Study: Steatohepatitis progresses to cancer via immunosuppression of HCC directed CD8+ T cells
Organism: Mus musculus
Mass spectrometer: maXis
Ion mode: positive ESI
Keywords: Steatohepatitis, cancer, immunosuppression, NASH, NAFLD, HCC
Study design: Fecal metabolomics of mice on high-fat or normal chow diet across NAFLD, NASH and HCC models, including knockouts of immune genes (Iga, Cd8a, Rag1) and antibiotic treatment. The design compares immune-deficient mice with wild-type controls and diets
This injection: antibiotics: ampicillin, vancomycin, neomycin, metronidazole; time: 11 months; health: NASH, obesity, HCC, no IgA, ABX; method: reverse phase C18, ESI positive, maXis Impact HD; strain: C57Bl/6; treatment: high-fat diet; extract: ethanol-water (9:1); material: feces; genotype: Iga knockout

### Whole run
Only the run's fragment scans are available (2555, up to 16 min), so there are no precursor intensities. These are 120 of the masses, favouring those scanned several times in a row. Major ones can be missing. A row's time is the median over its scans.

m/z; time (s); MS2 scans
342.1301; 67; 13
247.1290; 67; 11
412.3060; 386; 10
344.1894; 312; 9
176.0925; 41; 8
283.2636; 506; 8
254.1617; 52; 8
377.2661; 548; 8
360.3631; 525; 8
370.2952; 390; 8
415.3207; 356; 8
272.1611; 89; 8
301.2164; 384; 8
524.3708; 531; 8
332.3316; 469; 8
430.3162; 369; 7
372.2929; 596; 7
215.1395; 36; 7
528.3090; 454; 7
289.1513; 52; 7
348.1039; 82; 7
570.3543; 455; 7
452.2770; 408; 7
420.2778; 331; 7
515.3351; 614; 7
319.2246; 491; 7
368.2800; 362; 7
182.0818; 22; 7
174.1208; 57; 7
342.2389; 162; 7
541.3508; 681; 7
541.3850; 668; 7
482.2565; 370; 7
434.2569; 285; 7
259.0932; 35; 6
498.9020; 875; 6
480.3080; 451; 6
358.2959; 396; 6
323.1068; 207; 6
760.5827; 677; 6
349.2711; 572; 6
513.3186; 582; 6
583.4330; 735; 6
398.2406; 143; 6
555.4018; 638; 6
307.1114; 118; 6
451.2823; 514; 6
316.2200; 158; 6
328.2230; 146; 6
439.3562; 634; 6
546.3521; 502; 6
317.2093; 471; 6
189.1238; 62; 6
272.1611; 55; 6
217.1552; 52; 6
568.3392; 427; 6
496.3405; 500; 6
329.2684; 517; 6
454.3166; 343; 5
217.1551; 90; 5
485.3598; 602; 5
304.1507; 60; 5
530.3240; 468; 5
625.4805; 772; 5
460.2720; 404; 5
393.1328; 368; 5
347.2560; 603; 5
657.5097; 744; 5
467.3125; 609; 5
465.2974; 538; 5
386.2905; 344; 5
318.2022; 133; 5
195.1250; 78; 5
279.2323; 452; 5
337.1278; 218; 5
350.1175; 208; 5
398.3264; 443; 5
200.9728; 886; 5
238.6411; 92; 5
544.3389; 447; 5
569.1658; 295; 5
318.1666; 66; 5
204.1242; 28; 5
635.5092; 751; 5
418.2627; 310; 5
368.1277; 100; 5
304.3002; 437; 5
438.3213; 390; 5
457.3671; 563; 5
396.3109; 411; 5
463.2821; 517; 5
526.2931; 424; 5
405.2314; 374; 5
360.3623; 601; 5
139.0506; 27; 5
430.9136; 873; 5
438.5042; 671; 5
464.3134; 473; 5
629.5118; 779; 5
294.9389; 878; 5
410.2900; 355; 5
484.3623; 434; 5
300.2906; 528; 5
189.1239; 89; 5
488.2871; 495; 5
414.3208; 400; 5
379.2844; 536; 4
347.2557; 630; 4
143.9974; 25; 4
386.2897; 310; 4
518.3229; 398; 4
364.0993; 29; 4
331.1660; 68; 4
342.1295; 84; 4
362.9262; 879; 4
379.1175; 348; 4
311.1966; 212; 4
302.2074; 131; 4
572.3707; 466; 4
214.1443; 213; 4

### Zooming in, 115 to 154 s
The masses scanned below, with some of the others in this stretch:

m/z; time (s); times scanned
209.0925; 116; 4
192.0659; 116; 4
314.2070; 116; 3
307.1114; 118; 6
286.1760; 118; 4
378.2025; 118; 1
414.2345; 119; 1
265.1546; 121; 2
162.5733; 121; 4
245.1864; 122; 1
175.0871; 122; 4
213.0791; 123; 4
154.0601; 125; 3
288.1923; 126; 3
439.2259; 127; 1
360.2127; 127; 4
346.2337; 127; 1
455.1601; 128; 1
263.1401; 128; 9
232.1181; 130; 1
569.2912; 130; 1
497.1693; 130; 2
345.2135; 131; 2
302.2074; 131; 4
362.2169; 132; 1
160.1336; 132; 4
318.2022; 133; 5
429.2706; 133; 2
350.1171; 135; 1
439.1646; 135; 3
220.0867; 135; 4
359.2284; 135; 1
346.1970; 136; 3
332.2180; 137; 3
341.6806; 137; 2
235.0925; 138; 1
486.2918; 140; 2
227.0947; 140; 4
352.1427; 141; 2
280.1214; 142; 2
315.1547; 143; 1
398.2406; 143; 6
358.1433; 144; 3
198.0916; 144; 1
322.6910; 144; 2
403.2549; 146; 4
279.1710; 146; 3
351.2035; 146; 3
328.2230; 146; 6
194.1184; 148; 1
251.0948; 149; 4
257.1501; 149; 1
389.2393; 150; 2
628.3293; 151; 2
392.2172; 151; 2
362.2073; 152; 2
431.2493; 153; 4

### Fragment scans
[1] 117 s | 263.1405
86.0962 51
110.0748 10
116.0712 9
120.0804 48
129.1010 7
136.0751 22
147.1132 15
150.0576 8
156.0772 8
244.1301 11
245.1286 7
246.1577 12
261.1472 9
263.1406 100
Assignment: Ion C11H23N2O3S+, likely [M+H]+ of C11H22N2O3S; structure open. A better scan would help confirm this. (p = 0.79).
Peaks:
- 263.1406 = C11H23N2O3S+ precursor
- 150.0576 = C5H12NO2S+
- 147.1132 = C6H15N2O2+
- 136.0751 = C8H10NO+
- 129.1010 = C6H13N2O+
- 120.0804 = C8H10N+
- 116.0712 = C5H10NO2+
- 86.0962 = C5H12N+
Possible structures for C11H22N2O3S [M+H]+ (probability):
- H-Ile-Met-OH, CCC(C)C(N)C(=O)NC(CCSC)C(=O)O (7%)
- Leu-met, CSCCC(NC(=O)C(N)CC(C)C)C(=O)O (3%)
- not listed (90%)

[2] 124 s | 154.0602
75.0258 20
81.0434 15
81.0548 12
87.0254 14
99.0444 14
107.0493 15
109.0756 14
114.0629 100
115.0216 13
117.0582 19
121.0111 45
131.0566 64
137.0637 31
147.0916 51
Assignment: Unassigned.

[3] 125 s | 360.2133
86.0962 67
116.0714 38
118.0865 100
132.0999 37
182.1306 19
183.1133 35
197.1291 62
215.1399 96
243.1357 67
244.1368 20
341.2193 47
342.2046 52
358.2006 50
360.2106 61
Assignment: Ion C16H30N3O6+, likely [M+H]+ of C16H29N3O6; structure open. (p = 0.97).
Peaks:
- 360.2106 = C16H30N3O6+ precursor
- 342.2046 = C16H28N3O5+
- 243.1357 = C11H19N2O4+
- 215.1399 = C10H19N2O3+
- 197.1291 = C10H17N2O2+
- 183.1133 = C9H15N2O2+
- 118.0865 = C5H12NO2+
- 116.0714 = C5H10NO2+
- 86.0962 = C5H12N+
Possible structures for C16H29N3O6 [M+H]+ (probability):
- Glu-Leu-Val, CC(C)CC(NC(=O)C(N)CCC(=O)O)C(=O)NC(C(=O)O)C(C)C (7%)
- Glu-Ile-Val, CCC(C)C(NC(=O)C(N)CCC(=O)O)C(=O)NC(C(=O)O)C(C)C (6%)
- not listed (87%)

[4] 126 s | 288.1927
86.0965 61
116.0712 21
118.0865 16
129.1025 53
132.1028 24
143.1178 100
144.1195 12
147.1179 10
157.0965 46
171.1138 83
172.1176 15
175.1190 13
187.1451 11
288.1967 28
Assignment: Ion C13H26N3O4+, likely [M+H]+ of C13H25N3O4; structure open. (p = 0.97).
Peaks:
- 187.1451 = C9H19N2O2+
- 171.1138 = C8H15N2O2+
- 157.0965 = C7H13N2O2+
- 147.1179 = C11H15+
- 143.1178 = C7H15N2O+
- 132.1028 = C6H14NO2+
- 129.1025 = C6H13N2O+
- 118.0865 = C5H12NO2+
- 116.0712 = C5H10NO2+
- 86.0965 = C5H12N+
Possible structures for C13H25N3O4 [M+H]+ (probability):
- Gly-Ile-Val, CCC(C)C(NC(=O)CN)C(=O)NC(C(=O)O)C(C)C (17%)
- Gly-Leu-Val, CC(C)CC(NC(=O)CN)C(=O)NC(C(=O)O)C(C)C (9%)
- Gly-Val-Ile, CCC(C)C(NC(=O)C(NC(=O)CN)C(C)C)C(=O)O (3%)
- not listed (71%)

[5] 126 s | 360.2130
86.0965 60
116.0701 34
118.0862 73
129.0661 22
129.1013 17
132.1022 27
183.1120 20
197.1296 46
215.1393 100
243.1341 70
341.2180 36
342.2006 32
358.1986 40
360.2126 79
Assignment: Ion C16H30N3O6+, likely [M+H]+ of C16H29N3O6; structure open. (p = 0.97).
Peaks:
- 360.2126 = C16H30N3O6+ precursor
- 342.2006 = C16H28N3O5+
- 243.1341 = C11H19N2O4+
- 215.1393 = C10H19N2O3+
- 197.1296 = C10H17N2O2+
- 183.1120 = C9H15N2O2+
- 132.1022 = C6H14NO2+
- 129.1013 = C6H13N2O+
- 129.0661 = C5H9N2O2+
- 118.0862 = C5H12NO2+
- 116.0701 = C5H10NO2+
- 86.0965 = C5H12N+
Possible structures for C16H29N3O6 [M+H]+ (probability):
- Glu-Leu-Val, CC(C)CC(NC(=O)C(N)CCC(=O)O)C(=O)NC(C(=O)O)C(C)C (7%)
- Glu-Ile-Val, CCC(C)C(NC(=O)C(N)CCC(=O)O)C(=O)NC(C(=O)O)C(C)C (6%)
- not listed (87%)

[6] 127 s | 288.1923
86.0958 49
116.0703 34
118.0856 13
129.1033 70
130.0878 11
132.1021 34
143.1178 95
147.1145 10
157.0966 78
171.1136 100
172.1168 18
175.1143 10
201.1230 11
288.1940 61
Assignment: Ion C13H26N3O4+, likely [M+H]+ of C13H25N3O4; structure open. (p = 0.98).
Peaks:
- 288.1940 = C13H26N3O4+ precursor
- 201.1230 = C9H17N2O3+
- 171.1136 = C8H15N2O2+
- 157.0966 = C7H13N2O2+
- 143.1178 = C7H15N2O+
- 132.1021 = C6H14NO2+
- 130.0878 = C6H12NO2+
- 129.1033 = C6H13N2O+
- 118.0856 = C5H12NO2+
- 116.0703 = C5H10NO2+
- 86.0958 = C5H12N+
Possible structures for C13H25N3O4 [M+H]+ (probability):
- Gly-Val-Leu, CC(C)CC(NC(=O)C(NC(=O)CN)C(C)C)C(=O)O (16%)
- Gly-Leu-Val, CC(C)CC(NC(=O)CN)C(=O)NC(C(=O)O)C(C)C (11%)
- Gly-Val-Ile, CCC(C)C(NC(=O)C(NC(=O)CN)C(C)C)C(=O)O (9%)
- Gly-Ile-Val, CCC(C)C(NC(=O)CN)C(=O)NC(C(=O)O)C(C)C (7%)
- not listed (57%)

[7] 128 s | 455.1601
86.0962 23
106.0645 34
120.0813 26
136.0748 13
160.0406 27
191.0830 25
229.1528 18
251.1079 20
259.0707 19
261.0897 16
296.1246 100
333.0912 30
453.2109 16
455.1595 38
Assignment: Small ions: 120.0813 C8H10N+, 86.0962 C5H12N+.

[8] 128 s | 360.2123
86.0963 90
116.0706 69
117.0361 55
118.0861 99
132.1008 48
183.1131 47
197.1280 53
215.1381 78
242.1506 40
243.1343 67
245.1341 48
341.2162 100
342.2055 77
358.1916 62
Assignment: Ion C16H30N3O6+, likely [M+H]+ of C16H29N3O6; structure open. (p = 0.97).
Peaks:
- 342.2055 = C16H28N3O5+
- 243.1343 = C11H19N2O4+
- 242.1506 = C11H20N3O3+
- 215.1381 = C10H19N2O3+
- 197.1280 = C10H17N2O2+
- 183.1131 = C9H15N2O2+
- 132.1008 = C6H14NO2+
- 118.0861 = C5H12NO2+
- 116.0706 = C5H10NO2+
- 86.0963 = C5H12N+

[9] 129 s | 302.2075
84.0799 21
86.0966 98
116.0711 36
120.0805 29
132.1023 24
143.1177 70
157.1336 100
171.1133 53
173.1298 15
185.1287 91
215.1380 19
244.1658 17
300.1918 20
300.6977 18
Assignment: Ion C14H28N3O4+, likely [M+H]+ of C14H27N3O4; structure open. (p = 0.89).
Peaks:
- 244.1658 = C11H22N3O3+
- 215.1380 = C10H19N2O3+
- 185.1287 = C9H17N2O2+
- 173.1298 = C8H17N2O2+
- 171.1133 = C8H15N2O2+
- 157.1336 = C8H17N2O+
- 143.1177 = C7H15N2O+
- 132.1023 = C6H14NO2+
- 120.0805 = C8H10N+
- 116.0711 = C5H10NO2+
- 86.0966 = C5H12N+
- 84.0799 = C5H10N+
Possible structures for C14H27N3O4 [M+H]+ (probability):
- Ala-Ile-Val, CCC(C)C(NC(=O)C(C)N)C(=O)NC(C(=O)O)C(C)C (6%)
- Ala-Leu-Val, CC(C)CC(NC(=O)C(C)N)C(=O)NC(C(=O)O)C(C)C (4%)
- not listed (90%)

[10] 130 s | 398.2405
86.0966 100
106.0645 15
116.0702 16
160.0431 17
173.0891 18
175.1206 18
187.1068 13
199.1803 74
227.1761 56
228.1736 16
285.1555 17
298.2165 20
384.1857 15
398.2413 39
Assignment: Tentative composition C18H32N5O5+. This ion alone may not settle the call. (p = 0.53).
Peaks:
- 398.2413 = C18H32N5O5+ precursor
- 285.1555 = C12H21N4O4+
- 228.1736 = C16H22N+
- 227.1761 = C12H23N2O2+
- 199.1803 = C11H23N2O+
- 187.1068 = C8H15N2O3+
- 116.0702 = C5H10NO2+
- 106.0645 = C7H8N+
- 86.0966 = C5H12N+

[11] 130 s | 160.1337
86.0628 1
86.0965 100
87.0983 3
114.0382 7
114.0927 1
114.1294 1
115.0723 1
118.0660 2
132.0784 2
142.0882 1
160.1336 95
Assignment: The ion is C8H18NO2+. A better scan would help confirm this. (p = 0.98).
Peaks:
- 160.1336 = C8H18NO2+ precursor
- 86.0965 = C5H12N+

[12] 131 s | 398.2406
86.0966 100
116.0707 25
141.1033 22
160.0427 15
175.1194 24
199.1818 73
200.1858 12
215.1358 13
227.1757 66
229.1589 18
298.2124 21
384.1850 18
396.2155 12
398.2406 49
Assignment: Tentative composition C18H32N5O5+. This ion alone may not settle the call. (p = 0.52).
Peaks:
- 398.2406 = C18H32N5O5+ precursor
- 298.2124 = C15H28N3O3+
- 227.1757 = C12H23N2O2+
- 199.1818 = C11H23N2O+
- 175.1194 = C6H15N4O2+
- 141.1033 = C7H13N2O+
- 116.0707 = C5H10NO2+
- 86.0966 = C5H12N+

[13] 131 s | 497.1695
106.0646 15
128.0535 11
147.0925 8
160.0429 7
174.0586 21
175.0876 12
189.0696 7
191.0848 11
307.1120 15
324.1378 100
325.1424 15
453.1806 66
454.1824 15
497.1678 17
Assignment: Ion C21H29N4O8S+, likely [M+H]+ of C21H28N4O8S; structure open. (p = 0.84).
Peaks:
- 497.1678 = C21H29N4O8S+ precursor
- 453.1806 = C20H29N4O6S+
- 175.0876 = C10H11N2O+
- 174.0586 = C7H12NO2S+
- 160.0429 = C6H10NO2S+
- 147.0925 = C9H11N2+
- 128.0535 = C6H10NS+
- 106.0646 = C7H8N+
Possible structures for C21H28N4O8S [M+H]+ (probability):
- CC1(C)SC(C(NC(=O)C(NC(=O)CCC(N)C(=O)O)c2ccccc2)C(=O)O)NC1C(=O)O (in silico) (15%)
- not listed (85%)

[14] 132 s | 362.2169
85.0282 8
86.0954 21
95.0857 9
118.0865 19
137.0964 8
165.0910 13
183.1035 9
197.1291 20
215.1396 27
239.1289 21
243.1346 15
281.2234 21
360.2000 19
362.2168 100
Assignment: Small ions: 118.0865 C5H12NO2+, 95.0857 C7H11+, 86.0954 C5H12N+.

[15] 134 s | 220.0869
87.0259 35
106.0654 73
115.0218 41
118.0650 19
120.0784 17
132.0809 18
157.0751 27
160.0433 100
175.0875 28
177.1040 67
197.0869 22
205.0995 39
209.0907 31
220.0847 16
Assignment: Not annotated.

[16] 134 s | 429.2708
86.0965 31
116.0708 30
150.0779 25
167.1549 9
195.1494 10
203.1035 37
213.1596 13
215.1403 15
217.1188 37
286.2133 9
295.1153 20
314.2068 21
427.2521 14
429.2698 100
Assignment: Ion C20H37N4O6+, likely [M+H]+ of C20H36N4O6; structure open. (p = 0.92). Likely class: Polypeptides. A better scan would help confirm this.
Peaks:
- 429.2698 = C20H37N4O6+ precursor
- 314.2068 = C15H28N3O4+
- 286.2133 = C14H28N3O3+
- 217.1188 = C9H17N2O4+
- 215.1403 = C10H19N2O3+
- 213.1596 = C11H21N2O2+
- 203.1035 = C8H15N2O4+
- 195.1494 = C11H19N2O+
- 167.1549 = C10H19N2+
- 116.0708 = C5H10NO2+
- 86.0965 = C5H12N+

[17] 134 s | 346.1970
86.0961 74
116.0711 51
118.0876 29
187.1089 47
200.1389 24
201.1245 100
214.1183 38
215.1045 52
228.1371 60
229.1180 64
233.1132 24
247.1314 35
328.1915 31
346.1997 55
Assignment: Tentative composition C15H28N3O6+. (p = 0.84).
Peaks:
- 346.1997 = C15H28N3O6+ precursor
- 233.1132 = C9H17N2O5+
- 229.1180 = C10H17N2O4+
- 215.1045 = C9H15N2O4+
- 214.1183 = C9H16N3O3+
- 201.1245 = C9H17N2O3+
- 200.1389 = C9H18N3O2+
- 187.1089 = C8H15N2O3+
- 118.0876 = C5H12NO2+
- 116.0711 = C5H10NO2+
- 86.0961 = C5H12N+
Possible structures for C15H27N3O6 [M+H]+ (probability):
- Leu-Asp-Val, CC(C)CC(N)C(=O)NC(CC(=O)O)C(=O)NC(C(=O)O)C(C)C (19%)
- Ile-Asp-Val, CCC(C)C(N)C(=O)NC(CC(=O)O)C(=O)NC(C(=O)O)C(C)C (7%)
- Asp-Ile-Val, CCC(C)C(NC(=O)C(N)CC(=O)O)C(=O)NC(C(=O)O)C(C)C (5%)
- Asp-Leu-Val, CC(C)CC(NC(=O)C(N)CC(=O)O)C(=O)NC(C(=O)O)C(C)C (5%)
- not listed (64%)

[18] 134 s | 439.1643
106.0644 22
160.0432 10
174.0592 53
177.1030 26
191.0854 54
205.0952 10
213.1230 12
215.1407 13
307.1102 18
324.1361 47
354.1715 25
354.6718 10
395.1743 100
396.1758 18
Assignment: Ion C19H27N4O6S+, likely [M+H]+ of C19H26N4O6S; structure open. (p = 0.86).
Peaks:
- 395.1743 = C18H27N4O4S+
- 215.1407 = C10H19N2O3+
- 213.1230 = C10H17N2O3+
- 177.1030 = C10H13N2O+
- 174.0592 = C7H12NO2S+
- 160.0432 = C6H10NO2S+
- 106.0644 = C7H8N+

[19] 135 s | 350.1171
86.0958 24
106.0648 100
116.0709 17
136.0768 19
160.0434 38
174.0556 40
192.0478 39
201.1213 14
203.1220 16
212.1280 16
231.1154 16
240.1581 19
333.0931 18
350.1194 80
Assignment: [M+H]+ of C16H19N3O4S; a weak lead is Ampicillin, CC1(C)SC2C(NC(=O)C(N)c3ccccc3)C(=O)N2C1C(=O)O or something close to it. (p = 0.57).
Peaks:
- 350.1194 = C16H20N3O4S+ precursor
- 333.0931 = C16H17N2O4S+
- 192.0478 = C10H10NOS+
- 174.0556 = C10H8NO2+
- 160.0434 = C6H10NO2S+
- 136.0768 = C8H10NO+
- 116.0709 = C5H10NO2+
- 106.0648 = C7H8N+
- 86.0958 = C5H12N+
Possible structures for C16H19N3O4S [M+H]+ (probability):
- Ampicillin, CC1(C)SC2C(NC(=O)C(N)c3ccccc3)C(=O)N2C1C(=O)O (42%)
- CC1(C)SC(=O)C(NC(=O)C(N)c2ccccc2)=CNC1C(=O)O (8%)
- CC1(C)SC(C2NC(=O)C(c3ccccc3)NC2=O)NC1C(=O)O (4%)
- not listed (46%)

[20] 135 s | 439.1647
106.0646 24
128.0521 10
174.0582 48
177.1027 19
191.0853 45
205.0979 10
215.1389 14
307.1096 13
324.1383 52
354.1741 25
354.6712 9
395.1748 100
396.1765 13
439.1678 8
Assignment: Ion C19H27N4O6S+, likely [M+H]+ of C19H26N4O6S; structure open. (p = 0.87).
Peaks:
- 439.1678 = C19H27N4O6S+ precursor
- 395.1748 = C18H27N4O4S+
- 324.1383 = C15H22N3O3S+
- 215.1389 = C10H19N2O3+
- 205.0979 = C11H13N2O2+
- 177.1027 = C10H13N2O+
- 174.0582 = C7H12NO2S+
- 128.0521 = C6H10NS+
- 106.0646 = C7H8N+

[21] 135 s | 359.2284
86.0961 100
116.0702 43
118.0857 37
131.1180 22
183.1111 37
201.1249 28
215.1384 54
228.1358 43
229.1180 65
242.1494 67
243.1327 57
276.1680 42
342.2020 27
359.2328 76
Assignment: Ion C16H31N4O5+, likely [M+H]+ of C16H30N4O5; structure open. (p = 0.79).
Peaks:
- 359.2328 = C16H31N4O5+ precursor
- 342.2020 = C16H28N3O5+
- 243.1327 = C11H19N2O4+
- 242.1494 = C11H20N3O3+
- 229.1180 = C10H17N2O4+
- 215.1384 = C10H19N2O3+
- 201.1249 = C9H17N2O3+
- 131.1180 = C6H15N2O+
- 118.0857 = C5H12NO2+
- 116.0702 = C5H10NO2+
- 86.0961 = C5H12N+

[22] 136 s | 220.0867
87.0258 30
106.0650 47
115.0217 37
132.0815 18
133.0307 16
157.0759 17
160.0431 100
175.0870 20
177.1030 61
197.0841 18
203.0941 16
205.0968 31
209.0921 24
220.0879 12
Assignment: Small ions: 106.0650 C7H8N+.

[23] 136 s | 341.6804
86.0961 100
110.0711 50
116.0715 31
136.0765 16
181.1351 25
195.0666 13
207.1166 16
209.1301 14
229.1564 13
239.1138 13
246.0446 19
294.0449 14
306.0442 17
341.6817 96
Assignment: Small ions: 116.0715 C5H10NO2+, 86.0961 C5H12N+.

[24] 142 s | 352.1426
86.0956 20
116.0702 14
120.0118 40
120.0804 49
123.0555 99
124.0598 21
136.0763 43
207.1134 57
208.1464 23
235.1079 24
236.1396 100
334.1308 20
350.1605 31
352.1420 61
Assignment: Tentative composition C14H26NO7S+. A better scan would help confirm this.

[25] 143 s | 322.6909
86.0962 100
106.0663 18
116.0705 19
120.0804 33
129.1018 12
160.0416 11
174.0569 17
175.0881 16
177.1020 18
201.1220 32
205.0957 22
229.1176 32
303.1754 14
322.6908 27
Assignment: Small ions: 116.0705 C5H10NO2+, 106.0663 C7H8N+, 86.0962 C5H12N+.

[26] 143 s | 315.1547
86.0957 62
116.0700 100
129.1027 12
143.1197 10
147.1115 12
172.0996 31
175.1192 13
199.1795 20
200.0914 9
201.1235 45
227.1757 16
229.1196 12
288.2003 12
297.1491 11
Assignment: Ion C14H23N2O6+, likely [M+H]+ of C14H22N2O6; structure open. (p = 0.77).
Peaks:
- 229.1196 = C10H17N2O4+
- 227.1757 = C12H23N2O2+
- 201.1235 = C9H17N2O3+
- 200.0914 = C9H14NO4+
- 199.1795 = C11H23N2O+
- 129.1027 = C6H13N2O+
- 116.0700 = C5H10NO2+
- 86.0957 = C5H12N+

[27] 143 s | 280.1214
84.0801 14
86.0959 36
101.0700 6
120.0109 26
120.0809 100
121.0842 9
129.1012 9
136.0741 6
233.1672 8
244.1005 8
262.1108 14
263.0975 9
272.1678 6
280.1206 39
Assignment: Ion C11H22NO5S+, likely [M+H]+ of C11H21NO5S; structure open. A better scan would help confirm this. (p = 0.93).
Peaks:
- 280.1206 = C11H22NO5S+ precursor
- 262.1108 = C11H20NO4S+
- 244.1005 = C11H18NO3S+
- 120.0809 = C8H10N+
- 120.0109 = C3H6NO2S+
- 86.0959 = C5H12N+
- 84.0801 = C5H10N+
Possible structures for C11H21NO5S [M+H]+ (probability):
- CCCCCC(O)C(SCC(N)C(=O)O)C(=O)O (in silico) (11%)
- not listed (89%)

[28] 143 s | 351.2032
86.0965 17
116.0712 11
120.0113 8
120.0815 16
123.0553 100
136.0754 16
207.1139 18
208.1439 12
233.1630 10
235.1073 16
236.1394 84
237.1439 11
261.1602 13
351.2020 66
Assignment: Tentative composition C17H27N4O4+. (p = 0.54).
Peaks:
- 351.2020 = C17H27N4O4+ precursor
- 261.1602 = C15H21N2O2+
- 236.1394 = C12H18N3O2+
- 235.1073 = C12H15N2O3+
- 208.1439 = C11H18N3O+
- 207.1139 = C11H15N2O2+
- 136.0754 = C8H10NO+
- 123.0553 = C6H7N2O+
- 120.0815 = C8H10N+
- 116.0712 = C5H10NO2+
- 86.0965 = C5H12N+

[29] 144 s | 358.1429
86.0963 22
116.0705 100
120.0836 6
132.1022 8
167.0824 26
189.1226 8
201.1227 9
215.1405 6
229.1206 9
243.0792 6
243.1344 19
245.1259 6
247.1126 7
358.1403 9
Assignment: Ion C15H24N3O5S+, likely [M+H]+ of C15H23N3O5S; structure open. (p = 0.89).
Peaks:
- 358.1403 = C15H24N3O5S+ precursor
- 247.1126 = C10H19N2O3S+
- 243.1344 = C11H19N2O4+
- 243.0792 = C10H15N2O3S+
- 215.1405 = C10H19N2O3+
- 201.1227 = C9H17N2O3+
- 189.1226 = C8H17N2O3+
- 167.0824 = C8H11N2O2+
- 132.1022 = C6H14NO2+
- 120.0836 = C5H14NS+
- 116.0705 = C5H10NO2+
- 86.0963 = C5H12N+
Possible structures (probability):
- CSCCC(NC(=O)C1CCC(=O)N1)C(=O)N1CCCC1C(=O)O as [M+H]+ (in silico) (21%)
- Glu-Met-Pro, CSCCC(NC(=O)C(N)CCC(=O)O)C(=O)N1CCCC1C(=O)O as [M+H-H2O]+ (5%)
- not listed (74%)

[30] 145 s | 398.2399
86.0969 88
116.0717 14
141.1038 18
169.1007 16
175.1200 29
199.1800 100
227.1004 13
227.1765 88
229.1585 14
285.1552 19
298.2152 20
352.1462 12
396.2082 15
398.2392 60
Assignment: Small ions: 141.1038 C7H13N2O+, 116.0717 C5H10NO2+, 86.0969 C5H12N+.

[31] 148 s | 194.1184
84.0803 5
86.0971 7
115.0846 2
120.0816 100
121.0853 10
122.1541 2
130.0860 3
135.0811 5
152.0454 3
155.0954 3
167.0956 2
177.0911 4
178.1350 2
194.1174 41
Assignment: Likely Ethyl L-phenylalanate, CCOC(=O)C(N)Cc1ccccc1 (C11H15NO2, [M+H]+). (p = 0.79). Likely class: Carboxylic acids and derivatives.
Peaks:
- 194.1174 = C11H16NO2+ precursor
- 177.0911 = C11H13O2+
- 135.0811 = C9H11O+
- 120.0816 = C8H10N+ phenylalanine immonium
- 86.0971 = C5H12N+
- 84.0803 = C5H10N+
Possible structures for C11H15NO2 [M+H]+ (probability):
- Ethyl L-phenylalanate, CCOC(=O)C(N)Cc1ccccc1 (79%)
- not listed (21%)

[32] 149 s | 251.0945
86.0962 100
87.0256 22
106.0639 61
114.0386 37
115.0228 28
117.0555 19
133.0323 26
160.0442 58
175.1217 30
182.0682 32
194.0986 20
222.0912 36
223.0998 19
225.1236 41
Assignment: Mass differences fit CO to 223.0998. Small ions: 86.0962 C5H12N+. Ranked ion formulas (unconfirmed): C12H16N2O2P+, score 0.25.

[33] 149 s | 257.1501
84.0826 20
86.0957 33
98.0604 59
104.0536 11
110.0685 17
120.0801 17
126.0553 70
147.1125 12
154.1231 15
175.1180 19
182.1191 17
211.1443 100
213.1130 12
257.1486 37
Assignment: Ion C12H21N2O4+, likely [M+H]+ of C12H20N2O4; structure open. A better scan would help confirm this. (p = 0.89).
Peaks:
- 257.1486 = C12H21N2O4+ precursor
- 213.1130 = C11H17O4+
- 211.1443 = C11H19N2O2+
- 182.1191 = C10H16NO2+
- 154.1231 = C9H16NO+
- 147.1125 = C6H15N2O2+
- 126.0553 = C6H8NO2+
- 120.0801 = C8H10N+
- 98.0604 = C5H8NO+
- 86.0957 = C5H12N+
Possible structures for C12H20N2O4 [M+H]+ (probability):
- CCC(C)C(NC(=O)CN1CCCC1=O)C(=O)O (31%)
- CCC(C)C(NC(=O)C1CCCN1C=O)C(=O)O (in silico) (7%)
- CCC(C)C(NC(=O)C1CCC(=O)N1C)C(=O)O (4%)
- not listed (58%)

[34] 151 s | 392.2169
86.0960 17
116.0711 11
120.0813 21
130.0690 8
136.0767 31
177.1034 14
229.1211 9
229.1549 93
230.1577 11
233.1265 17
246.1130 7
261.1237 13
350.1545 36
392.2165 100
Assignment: [M+H]+ of C20H29N3O5; a weak lead is Tyr-Pro-Ile, CCC(C)C(NC(=O)C1CCCN1C(=O)C(N)Cc1ccc(O)cc1)C(=O)O or something close to it. (p = 0.51).
Peaks:
- 392.2165 = C20H30N3O5+ precursor
- 261.1237 = C14H17N2O3+
- 246.1130 = C14H16NO3+
- 229.1549 = C11H21N2O3+
- 177.1034 = C10H13N2O+
- 136.0767 = C8H10NO+
- 120.0813 = C8H10N+
- 116.0711 = C5H10NO2+
- 86.0960 = C5H12N+
Possible structures for C20H29N3O5 [M+H]+ (probability):
- Tyr-Pro-Ile, CCC(C)C(NC(=O)C1CCCN1C(=O)C(N)Cc1ccc(O)cc1)C(=O)O (7%)
- Tyr-Pro-Leu, CC(C)CC(NC(=O)C1CCCN1C(=O)C(N)Cc1ccc(O)cc1)C(=O)O (4%)
- not listed (89%)

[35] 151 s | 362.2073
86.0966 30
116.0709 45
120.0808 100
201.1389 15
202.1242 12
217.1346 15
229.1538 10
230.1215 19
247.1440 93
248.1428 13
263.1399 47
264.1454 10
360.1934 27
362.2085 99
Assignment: [M+H]+ of C19H27N3O4; a weak lead is Val-Phe-Pro, CC(C)C(N)C(=O)NC(Cc1ccccc1)C(=O)N1CCCC1C(=O)O or something close to it. (p = 0.51).
Peaks:
- 362.2085 = C19H28N3O4+ precursor
- 263.1399 = C14H19N2O3+
- 248.1428 = C18H18N+
- 247.1440 = C14H19N2O2+
- 229.1538 = C11H21N2O3+
- 217.1346 = C13H17N2O+
- 202.1242 = C13H16NO+
- 201.1389 = C13H17N2+
- 120.0808 = C8H10N+
- 116.0709 = C5H10NO2+
- 86.0966 = C5H12N+

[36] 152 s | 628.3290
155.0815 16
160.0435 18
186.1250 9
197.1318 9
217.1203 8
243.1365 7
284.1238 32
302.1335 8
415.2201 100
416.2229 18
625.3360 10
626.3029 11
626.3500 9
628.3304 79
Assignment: Ion C27H46N7O10+, likely [M+H]+ of C27H45N7O10; structure open. A better scan would help confirm this. (p = 0.92).
Peaks:
- 628.3304 = C27H46N7O10+ precursor
- 197.1318 = C15H17+
- 155.0815 = C7H11N2O2+

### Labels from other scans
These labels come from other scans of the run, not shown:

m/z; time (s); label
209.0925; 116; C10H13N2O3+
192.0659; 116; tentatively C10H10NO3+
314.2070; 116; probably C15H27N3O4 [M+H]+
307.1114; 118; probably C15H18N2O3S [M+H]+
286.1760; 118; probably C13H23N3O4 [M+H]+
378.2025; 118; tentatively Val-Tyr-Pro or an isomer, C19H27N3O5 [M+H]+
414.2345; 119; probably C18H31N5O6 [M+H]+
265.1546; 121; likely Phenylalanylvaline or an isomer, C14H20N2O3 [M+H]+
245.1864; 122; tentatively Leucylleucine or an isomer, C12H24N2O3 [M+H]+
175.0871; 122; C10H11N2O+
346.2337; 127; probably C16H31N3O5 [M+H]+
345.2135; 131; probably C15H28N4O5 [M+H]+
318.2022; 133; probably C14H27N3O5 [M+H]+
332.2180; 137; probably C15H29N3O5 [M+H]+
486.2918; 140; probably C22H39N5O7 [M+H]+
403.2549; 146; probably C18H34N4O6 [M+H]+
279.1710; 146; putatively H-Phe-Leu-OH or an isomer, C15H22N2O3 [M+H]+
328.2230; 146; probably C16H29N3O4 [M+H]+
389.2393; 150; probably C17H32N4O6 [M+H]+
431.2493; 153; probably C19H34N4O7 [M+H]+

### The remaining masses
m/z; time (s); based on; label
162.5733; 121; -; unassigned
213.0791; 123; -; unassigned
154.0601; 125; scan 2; unassigned
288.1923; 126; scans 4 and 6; probably C13H25N3O4 [M+H]+
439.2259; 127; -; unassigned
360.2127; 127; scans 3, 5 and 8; probably C16H29N3O6 [M+H]+
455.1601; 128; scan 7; unassigned
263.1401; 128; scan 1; probably C11H22N2O3S [M+H]+
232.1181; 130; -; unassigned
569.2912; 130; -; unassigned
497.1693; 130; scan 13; probably C21H28N4O8S [M+H]+
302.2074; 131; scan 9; probably C14H27N3O4 [M+H]+
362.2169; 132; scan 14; unassigned
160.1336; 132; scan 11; probably C8H18NO2+
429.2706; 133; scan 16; probably C20H36N4O6 [M+H]+
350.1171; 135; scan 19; tentatively Ampicillin or an isomer, C16H19N3O4S [M+H]+
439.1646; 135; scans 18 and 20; probably C19H26N4O6S [M+H]+
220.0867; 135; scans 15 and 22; unassigned
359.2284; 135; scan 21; probably C16H30N4O5 [M+H]+
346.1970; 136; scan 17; tentatively C15H28N3O6+
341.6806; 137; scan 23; unassigned
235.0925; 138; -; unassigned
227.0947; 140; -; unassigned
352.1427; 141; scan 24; tentatively C14H26NO7S+
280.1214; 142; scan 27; probably C11H21NO5S [M+H]+
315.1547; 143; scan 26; probably C14H22N2O6 [M+H]+
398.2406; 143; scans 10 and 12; tentatively C18H32N5O5+
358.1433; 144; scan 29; probably C15H23N3O5S [M+H]+
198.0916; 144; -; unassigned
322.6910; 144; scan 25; unassigned
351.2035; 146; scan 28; tentatively C17H27N4O4+
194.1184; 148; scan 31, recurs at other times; likely Ethyl L-phenylalanate, C11H15NO2 [M+H]+ (perhaps background, or a peak's tail)
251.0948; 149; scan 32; unassigned
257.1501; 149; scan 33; probably C12H20N2O4 [M+H]+
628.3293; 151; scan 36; probably C27H45N7O10 [M+H]+
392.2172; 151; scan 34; tentatively Tyr-Pro-Ile or an isomer, C20H29N3O5 [M+H]+
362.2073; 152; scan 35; tentatively Val-Phe-Pro or an isomer, C19H27N3O4 [M+H]+